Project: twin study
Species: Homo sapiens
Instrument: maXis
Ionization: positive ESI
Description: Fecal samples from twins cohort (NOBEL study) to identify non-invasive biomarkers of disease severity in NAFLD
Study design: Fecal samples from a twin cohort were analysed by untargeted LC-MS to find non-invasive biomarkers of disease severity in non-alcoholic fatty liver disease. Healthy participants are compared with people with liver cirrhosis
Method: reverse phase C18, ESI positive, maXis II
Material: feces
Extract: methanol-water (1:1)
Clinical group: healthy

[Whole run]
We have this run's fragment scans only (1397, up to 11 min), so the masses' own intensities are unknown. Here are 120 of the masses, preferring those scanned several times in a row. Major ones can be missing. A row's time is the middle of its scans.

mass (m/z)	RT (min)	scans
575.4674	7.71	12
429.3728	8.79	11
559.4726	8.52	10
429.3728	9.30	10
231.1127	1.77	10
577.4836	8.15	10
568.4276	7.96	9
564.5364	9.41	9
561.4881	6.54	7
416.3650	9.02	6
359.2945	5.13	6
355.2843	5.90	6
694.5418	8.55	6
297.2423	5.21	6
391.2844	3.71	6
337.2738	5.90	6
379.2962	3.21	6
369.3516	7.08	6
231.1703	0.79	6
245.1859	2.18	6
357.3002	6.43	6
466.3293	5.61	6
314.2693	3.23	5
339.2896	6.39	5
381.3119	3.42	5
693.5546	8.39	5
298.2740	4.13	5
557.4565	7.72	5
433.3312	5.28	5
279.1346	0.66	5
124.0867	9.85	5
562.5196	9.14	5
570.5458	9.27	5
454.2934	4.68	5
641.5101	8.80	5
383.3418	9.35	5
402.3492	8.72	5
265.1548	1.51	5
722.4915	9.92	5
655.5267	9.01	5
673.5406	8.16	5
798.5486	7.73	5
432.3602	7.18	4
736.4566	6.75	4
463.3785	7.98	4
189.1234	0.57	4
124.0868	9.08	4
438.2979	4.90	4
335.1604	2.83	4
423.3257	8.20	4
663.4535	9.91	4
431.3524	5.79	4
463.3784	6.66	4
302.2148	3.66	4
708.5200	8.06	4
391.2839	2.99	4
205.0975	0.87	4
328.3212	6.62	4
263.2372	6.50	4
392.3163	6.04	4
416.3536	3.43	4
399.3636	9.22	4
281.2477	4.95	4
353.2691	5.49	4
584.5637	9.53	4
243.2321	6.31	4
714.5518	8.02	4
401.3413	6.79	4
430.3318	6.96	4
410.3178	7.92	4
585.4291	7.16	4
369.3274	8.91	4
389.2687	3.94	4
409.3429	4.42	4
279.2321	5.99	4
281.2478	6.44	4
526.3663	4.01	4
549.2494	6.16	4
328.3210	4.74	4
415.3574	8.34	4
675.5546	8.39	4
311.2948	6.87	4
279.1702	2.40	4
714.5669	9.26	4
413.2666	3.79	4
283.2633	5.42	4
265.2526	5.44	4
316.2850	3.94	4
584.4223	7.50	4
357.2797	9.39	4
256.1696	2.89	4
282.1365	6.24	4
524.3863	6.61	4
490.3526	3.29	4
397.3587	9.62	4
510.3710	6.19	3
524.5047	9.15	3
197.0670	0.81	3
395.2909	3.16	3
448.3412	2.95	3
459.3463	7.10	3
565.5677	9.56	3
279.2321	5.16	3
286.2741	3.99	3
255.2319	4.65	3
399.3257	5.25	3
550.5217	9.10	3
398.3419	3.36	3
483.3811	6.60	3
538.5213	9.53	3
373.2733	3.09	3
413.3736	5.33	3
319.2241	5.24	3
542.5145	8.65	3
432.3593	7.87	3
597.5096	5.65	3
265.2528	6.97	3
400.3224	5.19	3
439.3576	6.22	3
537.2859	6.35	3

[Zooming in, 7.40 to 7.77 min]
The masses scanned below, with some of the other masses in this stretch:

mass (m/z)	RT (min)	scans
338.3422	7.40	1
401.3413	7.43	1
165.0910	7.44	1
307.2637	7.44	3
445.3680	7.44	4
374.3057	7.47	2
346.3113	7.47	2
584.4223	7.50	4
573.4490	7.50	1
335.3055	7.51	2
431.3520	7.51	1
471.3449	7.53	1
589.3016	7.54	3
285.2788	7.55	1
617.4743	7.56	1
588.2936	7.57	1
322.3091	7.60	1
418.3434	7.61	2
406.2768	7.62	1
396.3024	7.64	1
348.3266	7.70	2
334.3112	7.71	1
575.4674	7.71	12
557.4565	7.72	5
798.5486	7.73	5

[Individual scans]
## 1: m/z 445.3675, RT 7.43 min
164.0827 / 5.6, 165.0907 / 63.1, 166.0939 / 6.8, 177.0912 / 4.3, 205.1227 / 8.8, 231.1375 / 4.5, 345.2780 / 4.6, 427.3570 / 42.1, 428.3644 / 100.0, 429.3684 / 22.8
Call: Ion formula C29H49O3+; adduct and structure open.
Assigned peaks:
m/z 165.0907 C10H13O2+
m/z 177.0912 C11H13O2+
m/z 205.1227 C13H17O2+
m/z 231.1375 C15H19O2+
m/z 345.2780 C23H37O2+
m/z 427.3570 C29H47O2+ loss of H2O
m/z 428.3644 C29H48O2+•

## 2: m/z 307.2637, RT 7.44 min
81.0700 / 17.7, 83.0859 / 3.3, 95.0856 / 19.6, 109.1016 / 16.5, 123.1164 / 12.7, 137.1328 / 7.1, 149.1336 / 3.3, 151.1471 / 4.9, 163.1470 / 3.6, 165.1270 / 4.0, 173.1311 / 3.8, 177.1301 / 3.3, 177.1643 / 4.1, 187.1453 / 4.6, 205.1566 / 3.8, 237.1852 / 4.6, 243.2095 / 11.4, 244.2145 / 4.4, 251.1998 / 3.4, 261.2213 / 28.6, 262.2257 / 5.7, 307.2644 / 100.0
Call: Ion C20H35O2+, likely [M+H]+ of C20H34O2; structure open.
Assigned peaks:
m/z 81.0700 C6H9+
m/z 83.0859 C6H11+
m/z 95.0856 C7H11+
m/z 109.1016 C8H13+
m/z 123.1164 C9H15+
m/z 137.1328 C10H17+
m/z 165.1270 C11H17O+
m/z 177.1643 C13H21+
m/z 237.1852 C15H25O2+ loss of C5H10
m/z 251.1998 C16H27O2+ loss of C4H8
m/z 261.2213 C18H29O+ loss of C2H6O
m/z 307.2644 C20H35O2+ (precursor)

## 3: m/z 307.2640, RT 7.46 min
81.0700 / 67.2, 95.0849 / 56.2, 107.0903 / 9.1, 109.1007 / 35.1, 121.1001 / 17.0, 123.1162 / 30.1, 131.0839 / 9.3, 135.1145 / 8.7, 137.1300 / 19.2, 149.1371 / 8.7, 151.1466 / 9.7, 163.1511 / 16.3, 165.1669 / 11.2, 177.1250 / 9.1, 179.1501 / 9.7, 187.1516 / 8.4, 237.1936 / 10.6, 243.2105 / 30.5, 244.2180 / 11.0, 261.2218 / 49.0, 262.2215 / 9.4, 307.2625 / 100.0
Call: Ion formula C20H35O2+; adduct and structure open. This scan alone may not settle the call.
Assigned peaks:
m/z 81.0700 C6H9+
m/z 95.0849 C7H11+
m/z 109.1007 C8H13+
m/z 123.1162 C9H15+
m/z 243.2105 C18H27+
m/z 244.2180 C18H28+•
m/z 261.2218 C18H29O+ loss of C2H6O
m/z 307.2625 C20H35O2+ (precursor)

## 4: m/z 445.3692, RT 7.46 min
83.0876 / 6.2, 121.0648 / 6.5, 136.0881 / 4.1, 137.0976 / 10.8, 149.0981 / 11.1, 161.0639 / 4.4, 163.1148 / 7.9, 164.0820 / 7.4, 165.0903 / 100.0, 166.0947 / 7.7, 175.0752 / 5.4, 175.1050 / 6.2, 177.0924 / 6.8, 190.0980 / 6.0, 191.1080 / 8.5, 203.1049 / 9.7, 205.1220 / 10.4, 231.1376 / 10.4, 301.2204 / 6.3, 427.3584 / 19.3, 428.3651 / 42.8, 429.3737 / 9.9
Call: Ion C29H49O3+, likely [M+H]+ of C29H48O3; structure open.
Structure candidates for C29H48O3 [M+H]+, most likely first:
Cc1c(C)c2c(c(C)c1O)CC(=O)C(C)(CCCC(C)CCCC(C)CCCC(C)C)O2, p=0.17
Cc1c(C)c2c(c(C)c1O)CCC(C)(CCCC(C)CCCC(C)CCCC1(C)CO1)O2 (in silico), p=0.06
other, p=0.77
Assigned peaks:
m/z 121.0648 C8H9O+
m/z 165.0903 C10H13O2+
m/z 175.0752 C11H11O2+
m/z 205.1220 C13H17O2+
m/z 231.1376 C15H19O2+
m/z 427.3584 C29H47O2+ loss of H2O
m/z 428.3651 C29H48O2+•

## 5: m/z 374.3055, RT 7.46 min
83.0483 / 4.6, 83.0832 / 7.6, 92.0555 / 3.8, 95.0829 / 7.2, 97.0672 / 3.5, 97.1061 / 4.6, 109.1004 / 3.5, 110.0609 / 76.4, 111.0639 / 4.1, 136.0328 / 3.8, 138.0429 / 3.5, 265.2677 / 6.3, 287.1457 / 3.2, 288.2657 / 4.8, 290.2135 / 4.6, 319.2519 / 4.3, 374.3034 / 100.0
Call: Ion C24H40NO2+, likely [M+H]+ of C24H39NO2; structure open.
Assigned peaks:
m/z 83.0483 C5H7O+
m/z 109.1004 C8H13+
m/z 110.0609 C6H8NO+
m/z 374.3034 C24H40NO2+ (precursor)

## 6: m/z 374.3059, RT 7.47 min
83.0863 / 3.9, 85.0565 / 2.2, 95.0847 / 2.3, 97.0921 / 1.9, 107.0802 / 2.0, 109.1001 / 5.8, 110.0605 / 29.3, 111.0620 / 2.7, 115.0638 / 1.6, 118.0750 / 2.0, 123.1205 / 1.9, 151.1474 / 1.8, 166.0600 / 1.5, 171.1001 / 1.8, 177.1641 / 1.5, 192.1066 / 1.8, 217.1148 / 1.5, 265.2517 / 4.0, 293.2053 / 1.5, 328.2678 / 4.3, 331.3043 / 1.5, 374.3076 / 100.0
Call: Ion C24H40NO2+, likely [M+H]+ of C24H39NO2; structure open.
Assigned peaks:
m/z 83.0863 C6H11+
m/z 95.0847 C7H11+
m/z 110.0605 C6H8NO+
m/z 151.1474 C11H19+
m/z 177.1641 C13H21+
m/z 265.2517 C18H33O+
m/z 374.3076 C24H40NO2+ (precursor)

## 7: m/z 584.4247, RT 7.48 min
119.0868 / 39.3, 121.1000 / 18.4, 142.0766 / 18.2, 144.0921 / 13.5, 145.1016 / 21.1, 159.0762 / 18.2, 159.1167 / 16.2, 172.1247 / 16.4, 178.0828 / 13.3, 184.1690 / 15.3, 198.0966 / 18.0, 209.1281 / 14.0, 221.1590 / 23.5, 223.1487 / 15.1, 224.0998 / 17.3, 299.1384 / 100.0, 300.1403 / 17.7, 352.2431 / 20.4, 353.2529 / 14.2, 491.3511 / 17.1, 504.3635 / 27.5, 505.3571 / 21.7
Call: Fragments with one fitting formula: 159.1167 C12H15+, 159.0762 C6H11N2O3+, 145.1016 C11H13+. No formula scored well. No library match.

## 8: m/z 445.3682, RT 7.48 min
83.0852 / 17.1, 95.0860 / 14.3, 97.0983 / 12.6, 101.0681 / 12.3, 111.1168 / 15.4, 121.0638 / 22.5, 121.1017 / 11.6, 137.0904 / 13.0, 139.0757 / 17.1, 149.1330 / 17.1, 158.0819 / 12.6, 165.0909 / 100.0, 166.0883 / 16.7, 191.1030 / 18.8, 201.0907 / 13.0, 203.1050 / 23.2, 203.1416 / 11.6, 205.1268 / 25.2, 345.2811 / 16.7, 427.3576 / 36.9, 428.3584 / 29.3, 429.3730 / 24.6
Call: Tentative composition C29H49O3+.

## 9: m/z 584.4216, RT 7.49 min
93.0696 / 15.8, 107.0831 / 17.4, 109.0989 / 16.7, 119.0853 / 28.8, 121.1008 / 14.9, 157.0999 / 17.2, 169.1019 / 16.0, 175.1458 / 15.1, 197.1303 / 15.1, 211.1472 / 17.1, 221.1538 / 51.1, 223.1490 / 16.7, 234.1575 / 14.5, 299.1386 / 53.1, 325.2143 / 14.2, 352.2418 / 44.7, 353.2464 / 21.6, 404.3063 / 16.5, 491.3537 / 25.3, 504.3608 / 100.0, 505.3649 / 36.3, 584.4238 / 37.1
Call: Fragments with one fitting formula: 169.1019 C13H13+, 121.1008 C9H13+, 119.0853 C9H11+, 93.0696 C7H9+. No formula scored well. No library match.

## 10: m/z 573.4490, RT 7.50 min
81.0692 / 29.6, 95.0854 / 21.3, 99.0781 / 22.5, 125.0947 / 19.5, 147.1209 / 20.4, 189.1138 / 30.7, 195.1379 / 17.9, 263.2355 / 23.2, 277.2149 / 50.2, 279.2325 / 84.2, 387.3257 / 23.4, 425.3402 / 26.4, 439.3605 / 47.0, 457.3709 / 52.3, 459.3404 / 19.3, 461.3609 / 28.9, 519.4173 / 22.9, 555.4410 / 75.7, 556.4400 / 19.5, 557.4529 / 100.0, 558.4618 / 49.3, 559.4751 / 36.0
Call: Ion formula C36H61O5+; adduct and structure open. This scan alone may not settle the call.

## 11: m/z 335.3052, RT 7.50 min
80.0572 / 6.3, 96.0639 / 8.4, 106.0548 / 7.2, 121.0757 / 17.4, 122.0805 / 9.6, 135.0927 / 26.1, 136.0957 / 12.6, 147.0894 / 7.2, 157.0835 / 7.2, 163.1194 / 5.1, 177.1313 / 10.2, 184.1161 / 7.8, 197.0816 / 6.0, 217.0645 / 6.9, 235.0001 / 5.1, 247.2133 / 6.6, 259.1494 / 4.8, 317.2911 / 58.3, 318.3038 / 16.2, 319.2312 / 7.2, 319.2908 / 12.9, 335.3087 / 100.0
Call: Fragments with one fitting formula: 122.0805 C4H12NO3+, 121.0757 C7H9N2+. No formula scored well. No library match.

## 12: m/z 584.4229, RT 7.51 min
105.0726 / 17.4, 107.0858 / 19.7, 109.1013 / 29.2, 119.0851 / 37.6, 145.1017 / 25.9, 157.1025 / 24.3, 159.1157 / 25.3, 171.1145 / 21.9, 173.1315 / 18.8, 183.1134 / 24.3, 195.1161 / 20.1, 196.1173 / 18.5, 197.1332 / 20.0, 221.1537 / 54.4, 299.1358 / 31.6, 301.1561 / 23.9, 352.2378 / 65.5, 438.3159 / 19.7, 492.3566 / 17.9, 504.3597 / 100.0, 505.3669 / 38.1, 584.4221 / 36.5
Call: Fragments with one fitting formula: 145.1017 C11H13+, 119.0851 C9H11+, 109.1013 C8H13+, 107.0858 C8H11+. No formula scored well. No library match.

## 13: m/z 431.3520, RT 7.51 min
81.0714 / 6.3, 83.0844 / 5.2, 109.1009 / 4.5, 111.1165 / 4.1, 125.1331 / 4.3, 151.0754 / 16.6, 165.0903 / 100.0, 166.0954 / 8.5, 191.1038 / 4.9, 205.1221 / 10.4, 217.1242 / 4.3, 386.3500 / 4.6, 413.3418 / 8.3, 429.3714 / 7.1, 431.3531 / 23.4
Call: Ion formula C28H47O3+; adduct and structure open.
Assigned peaks:
m/z 109.1009 C8H13+
m/z 111.1165 C8H15+
m/z 125.1331 C9H17+
m/z 151.0754 C9H11O2+
m/z 165.0903 C10H13O2+
m/z 205.1221 C13H17O2+
m/z 413.3418 C28H45O2+ loss of H2O
m/z 431.3531 C28H47O3+ (precursor)

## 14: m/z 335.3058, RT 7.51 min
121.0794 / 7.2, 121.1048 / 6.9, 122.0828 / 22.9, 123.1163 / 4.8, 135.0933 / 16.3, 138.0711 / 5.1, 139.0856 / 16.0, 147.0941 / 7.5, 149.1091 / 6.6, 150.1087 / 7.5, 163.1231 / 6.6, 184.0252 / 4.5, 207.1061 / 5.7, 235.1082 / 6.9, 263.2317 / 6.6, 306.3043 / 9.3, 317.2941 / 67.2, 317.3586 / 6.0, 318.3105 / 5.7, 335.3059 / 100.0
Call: Tentative composition C21H39N2O+.
Structure candidates for C21H38N2O [M+H]+, most likely first:
1-(1H-imidazol-2-yl)-2-tetradecylcyclobutan-1-ol, CCCCCCCCCCCCCCC1CCC1(O)c1ncc[nH]1, p=0.10
1-(1H-imidazol-5-yl)-2-tetradecylcyclobutan-1-ol, CCCCCCCCCCCCCCC1CCC1(O)c1cnc[nH]1, p=0.06
other, p=0.84
Assigned peaks:
m/z 123.1163 C9H15+
m/z 139.0856 C7H11N2O+
m/z 163.1231 C10H15N2+
m/z 317.2941 C21H37N2+ loss of H2O
m/z 335.3059 C21H39N2O+ (precursor)

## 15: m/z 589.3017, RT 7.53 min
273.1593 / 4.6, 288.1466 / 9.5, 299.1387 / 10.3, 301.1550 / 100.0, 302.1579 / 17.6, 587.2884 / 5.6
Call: Ion C33H41N4O6+, likely [M+H]+ of C33H40N4O6; structure open.
Structure candidates for C33H40N4O6 [M+H]+, most likely first:
CCC1=C(C)C(=Cc2[nH]c(Cc3[nH]c(C=C4NC(=O)C(CC)=C4C)c(C)c3CCC(=O)O)c(CCC(=O)O)c2C)NC1=O, p=0.25
CCC1=C(C)C(=Cc2[nH]c(Cc3[nH]c(C=C4NC(=O)C(C)=C4CC)c(C)c3CCC(=O)O)c(CCC(=O)O)c2C)NC1=O, p=0.20
CCC1=C(C)C(=O)N=C1Cc1[nH]c(Cc2[nH]c(CC3=NC(=O)C(C)=C3CC)c(C)c2CCC(=O)O)c(CCC(=O)O)c1C, p=0.06
CCC1=C(C)C(=O)NC1=Cc1[nH]c(Cc2[nH]c(CC3=NC(=O)C(C)=C3CC)c(CCC(=O)O)c2C)c(C)c1CCC(=O)O, p=0.04
other, p=0.45
Assigned peaks:
m/z 273.1593 C16H21N2O2+
m/z 299.1387 C17H19N2O3+
m/z 301.1550 C17H21N2O3+

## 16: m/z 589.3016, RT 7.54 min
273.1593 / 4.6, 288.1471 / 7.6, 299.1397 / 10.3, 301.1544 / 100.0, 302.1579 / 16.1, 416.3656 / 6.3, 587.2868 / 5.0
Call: Ion C33H41N4O6+, likely [M+H]+ of C33H40N4O6; structure open.
Structure candidates for C33H40N4O6 [M+H]+, most likely first:
CCC1=C(C)C(=Cc2[nH]c(Cc3[nH]c(C=C4NC(=O)C(CC)=C4C)c(C)c3CCC(=O)O)c(CCC(=O)O)c2C)NC1=O, p=0.25
CCC1=C(C)C(=Cc2[nH]c(Cc3[nH]c(C=C4NC(=O)C(C)=C4CC)c(C)c3CCC(=O)O)c(CCC(=O)O)c2C)NC1=O, p=0.20
CCC1=C(C)C(=O)N=C1Cc1[nH]c(Cc2[nH]c(CC3=NC(=O)C(C)=C3CC)c(C)c2CCC(=O)O)c(CCC(=O)O)c1C, p=0.06
CCC1=C(C)C(=O)NC1=Cc1[nH]c(Cc2[nH]c(CC3=NC(=O)C(C)=C3CC)c(CCC(=O)O)c2C)c(C)c1CCC(=O)O, p=0.04
other, p=0.45
Assigned peaks:
m/z 273.1593 C16H21N2O2+
m/z 299.1397 C17H19N2O3+
m/z 301.1544 C17H21N2O3+

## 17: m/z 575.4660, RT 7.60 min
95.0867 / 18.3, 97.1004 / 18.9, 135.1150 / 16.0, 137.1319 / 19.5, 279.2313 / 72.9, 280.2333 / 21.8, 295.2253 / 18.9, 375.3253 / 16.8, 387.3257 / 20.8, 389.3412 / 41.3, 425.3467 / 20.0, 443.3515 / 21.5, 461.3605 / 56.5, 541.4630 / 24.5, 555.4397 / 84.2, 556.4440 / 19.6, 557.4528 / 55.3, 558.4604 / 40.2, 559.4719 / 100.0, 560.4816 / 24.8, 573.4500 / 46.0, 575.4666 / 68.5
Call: Tentative composition C36H63O5+. This scan alone may not settle the call.

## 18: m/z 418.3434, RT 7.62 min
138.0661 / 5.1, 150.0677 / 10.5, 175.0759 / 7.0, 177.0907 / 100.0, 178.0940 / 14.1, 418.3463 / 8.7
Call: Fragments with one fitting formula: 138.0661 C6H8N3O+. Formula candidates: C25H44N3O2+ 0.31. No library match.

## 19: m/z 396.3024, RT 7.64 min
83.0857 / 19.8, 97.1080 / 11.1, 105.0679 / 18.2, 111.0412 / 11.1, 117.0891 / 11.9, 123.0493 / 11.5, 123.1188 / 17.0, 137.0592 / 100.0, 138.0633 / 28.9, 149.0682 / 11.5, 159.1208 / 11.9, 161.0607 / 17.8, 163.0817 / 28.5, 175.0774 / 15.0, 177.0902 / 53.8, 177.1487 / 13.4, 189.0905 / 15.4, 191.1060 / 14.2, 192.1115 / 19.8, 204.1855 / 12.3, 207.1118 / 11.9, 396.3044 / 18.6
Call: Fragments with one fitting formula: 83.0857 C6H11+. No formula scored well. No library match.

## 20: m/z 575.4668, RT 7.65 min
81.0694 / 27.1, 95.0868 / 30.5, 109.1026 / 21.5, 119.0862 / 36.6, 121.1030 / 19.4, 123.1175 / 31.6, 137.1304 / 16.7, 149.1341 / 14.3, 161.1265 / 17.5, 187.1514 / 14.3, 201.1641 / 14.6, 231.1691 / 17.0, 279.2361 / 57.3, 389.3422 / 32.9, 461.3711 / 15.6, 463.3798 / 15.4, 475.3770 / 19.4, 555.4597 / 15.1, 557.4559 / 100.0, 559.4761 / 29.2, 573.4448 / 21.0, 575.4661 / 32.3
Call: Tentative composition C36H63O5+.

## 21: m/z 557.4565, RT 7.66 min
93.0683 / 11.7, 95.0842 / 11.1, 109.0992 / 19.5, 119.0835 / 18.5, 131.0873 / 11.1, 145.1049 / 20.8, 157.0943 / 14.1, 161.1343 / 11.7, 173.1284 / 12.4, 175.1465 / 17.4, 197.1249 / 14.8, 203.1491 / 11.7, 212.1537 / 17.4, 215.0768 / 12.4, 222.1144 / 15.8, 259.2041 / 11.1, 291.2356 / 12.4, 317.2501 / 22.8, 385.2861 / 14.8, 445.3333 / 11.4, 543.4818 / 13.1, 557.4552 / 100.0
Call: Ion formula C36H61O4+; adduct and structure open. This scan alone may not settle the call. Some main peaks are unassigned, so the spectrum may be mixed.

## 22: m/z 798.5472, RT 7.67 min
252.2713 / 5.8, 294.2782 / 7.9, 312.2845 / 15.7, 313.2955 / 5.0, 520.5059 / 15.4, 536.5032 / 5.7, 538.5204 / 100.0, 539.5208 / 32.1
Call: Likely the lipid PI-Cer 34:0;O3 (C40H80NO12P, [M+H]+).
Assigned peaks:
m/z 294.2782 C19H36NO+
m/z 536.5032 C34H66NO3+
m/z 538.5204 C34H68NO3+

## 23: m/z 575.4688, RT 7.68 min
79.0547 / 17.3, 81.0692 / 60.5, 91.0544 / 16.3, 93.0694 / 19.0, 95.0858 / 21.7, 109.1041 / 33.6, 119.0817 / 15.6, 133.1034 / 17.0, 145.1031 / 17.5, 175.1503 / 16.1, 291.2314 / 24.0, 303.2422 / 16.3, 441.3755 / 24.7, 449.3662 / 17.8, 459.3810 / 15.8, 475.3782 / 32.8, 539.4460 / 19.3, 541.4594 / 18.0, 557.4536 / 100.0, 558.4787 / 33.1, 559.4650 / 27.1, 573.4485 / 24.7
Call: Tentative composition C36H63O5+.

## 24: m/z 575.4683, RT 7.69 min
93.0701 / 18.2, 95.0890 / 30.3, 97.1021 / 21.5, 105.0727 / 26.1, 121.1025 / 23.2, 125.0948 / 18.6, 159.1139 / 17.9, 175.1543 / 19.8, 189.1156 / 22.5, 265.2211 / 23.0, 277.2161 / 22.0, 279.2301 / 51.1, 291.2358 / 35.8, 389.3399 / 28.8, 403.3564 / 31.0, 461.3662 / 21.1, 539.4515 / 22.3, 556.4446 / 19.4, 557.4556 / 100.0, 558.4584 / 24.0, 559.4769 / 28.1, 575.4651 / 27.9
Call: Tentative composition C36H63O5+. This scan alone may not settle the call.

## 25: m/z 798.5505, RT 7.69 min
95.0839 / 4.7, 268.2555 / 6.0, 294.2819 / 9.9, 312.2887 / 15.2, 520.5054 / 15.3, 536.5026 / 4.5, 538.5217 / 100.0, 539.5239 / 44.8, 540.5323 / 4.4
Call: Likely the lipid PI-Cer 34:0;O3 (C40H80NO12P, [M+H]+). This scan alone may not settle the call.
Assigned peaks:
m/z 312.2887 C19H38NO2+
m/z 536.5026 C34H66NO3+
m/z 538.5217 C34H68NO3+

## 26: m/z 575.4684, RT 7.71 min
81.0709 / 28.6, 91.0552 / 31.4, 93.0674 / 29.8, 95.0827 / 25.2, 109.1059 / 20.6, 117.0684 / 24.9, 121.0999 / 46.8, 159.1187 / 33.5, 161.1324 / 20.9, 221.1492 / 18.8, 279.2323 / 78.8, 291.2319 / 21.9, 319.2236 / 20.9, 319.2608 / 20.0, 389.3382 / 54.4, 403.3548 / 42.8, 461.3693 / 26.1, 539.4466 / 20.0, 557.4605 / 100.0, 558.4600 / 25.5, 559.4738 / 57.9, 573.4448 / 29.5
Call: Tentative composition C36H63O5+.

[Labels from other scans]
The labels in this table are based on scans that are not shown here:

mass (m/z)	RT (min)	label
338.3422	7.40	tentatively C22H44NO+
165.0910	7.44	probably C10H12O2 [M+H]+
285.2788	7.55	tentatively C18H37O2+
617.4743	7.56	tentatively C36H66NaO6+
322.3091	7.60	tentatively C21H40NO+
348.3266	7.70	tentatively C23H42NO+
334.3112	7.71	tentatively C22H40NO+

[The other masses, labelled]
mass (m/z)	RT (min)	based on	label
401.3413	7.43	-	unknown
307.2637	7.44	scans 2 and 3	probably C20H34O2 [M+H]+
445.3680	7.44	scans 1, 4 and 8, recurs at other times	probably C29H48O3 [M+H]+ (perhaps background, or a peak's tail)
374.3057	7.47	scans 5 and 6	probably C24H39NO2 [M+H]+
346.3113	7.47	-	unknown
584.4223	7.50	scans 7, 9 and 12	unknown
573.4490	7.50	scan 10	probably C36H61O5+
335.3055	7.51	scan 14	tentatively C21H39N2O+
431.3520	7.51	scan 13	C28H47O3+
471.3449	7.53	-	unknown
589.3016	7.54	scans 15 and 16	probably C33H40N4O6 [M+H]+
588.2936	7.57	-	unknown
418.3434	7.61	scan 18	unknown
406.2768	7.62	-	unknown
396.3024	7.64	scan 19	unknown
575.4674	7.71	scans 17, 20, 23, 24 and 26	tentatively C36H63O5+
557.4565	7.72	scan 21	probably C36H61O4+ (the spectrum may be mixed)
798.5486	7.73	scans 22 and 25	likely PI-Cer 34:0;O3, C40H80NO12P [M+H]+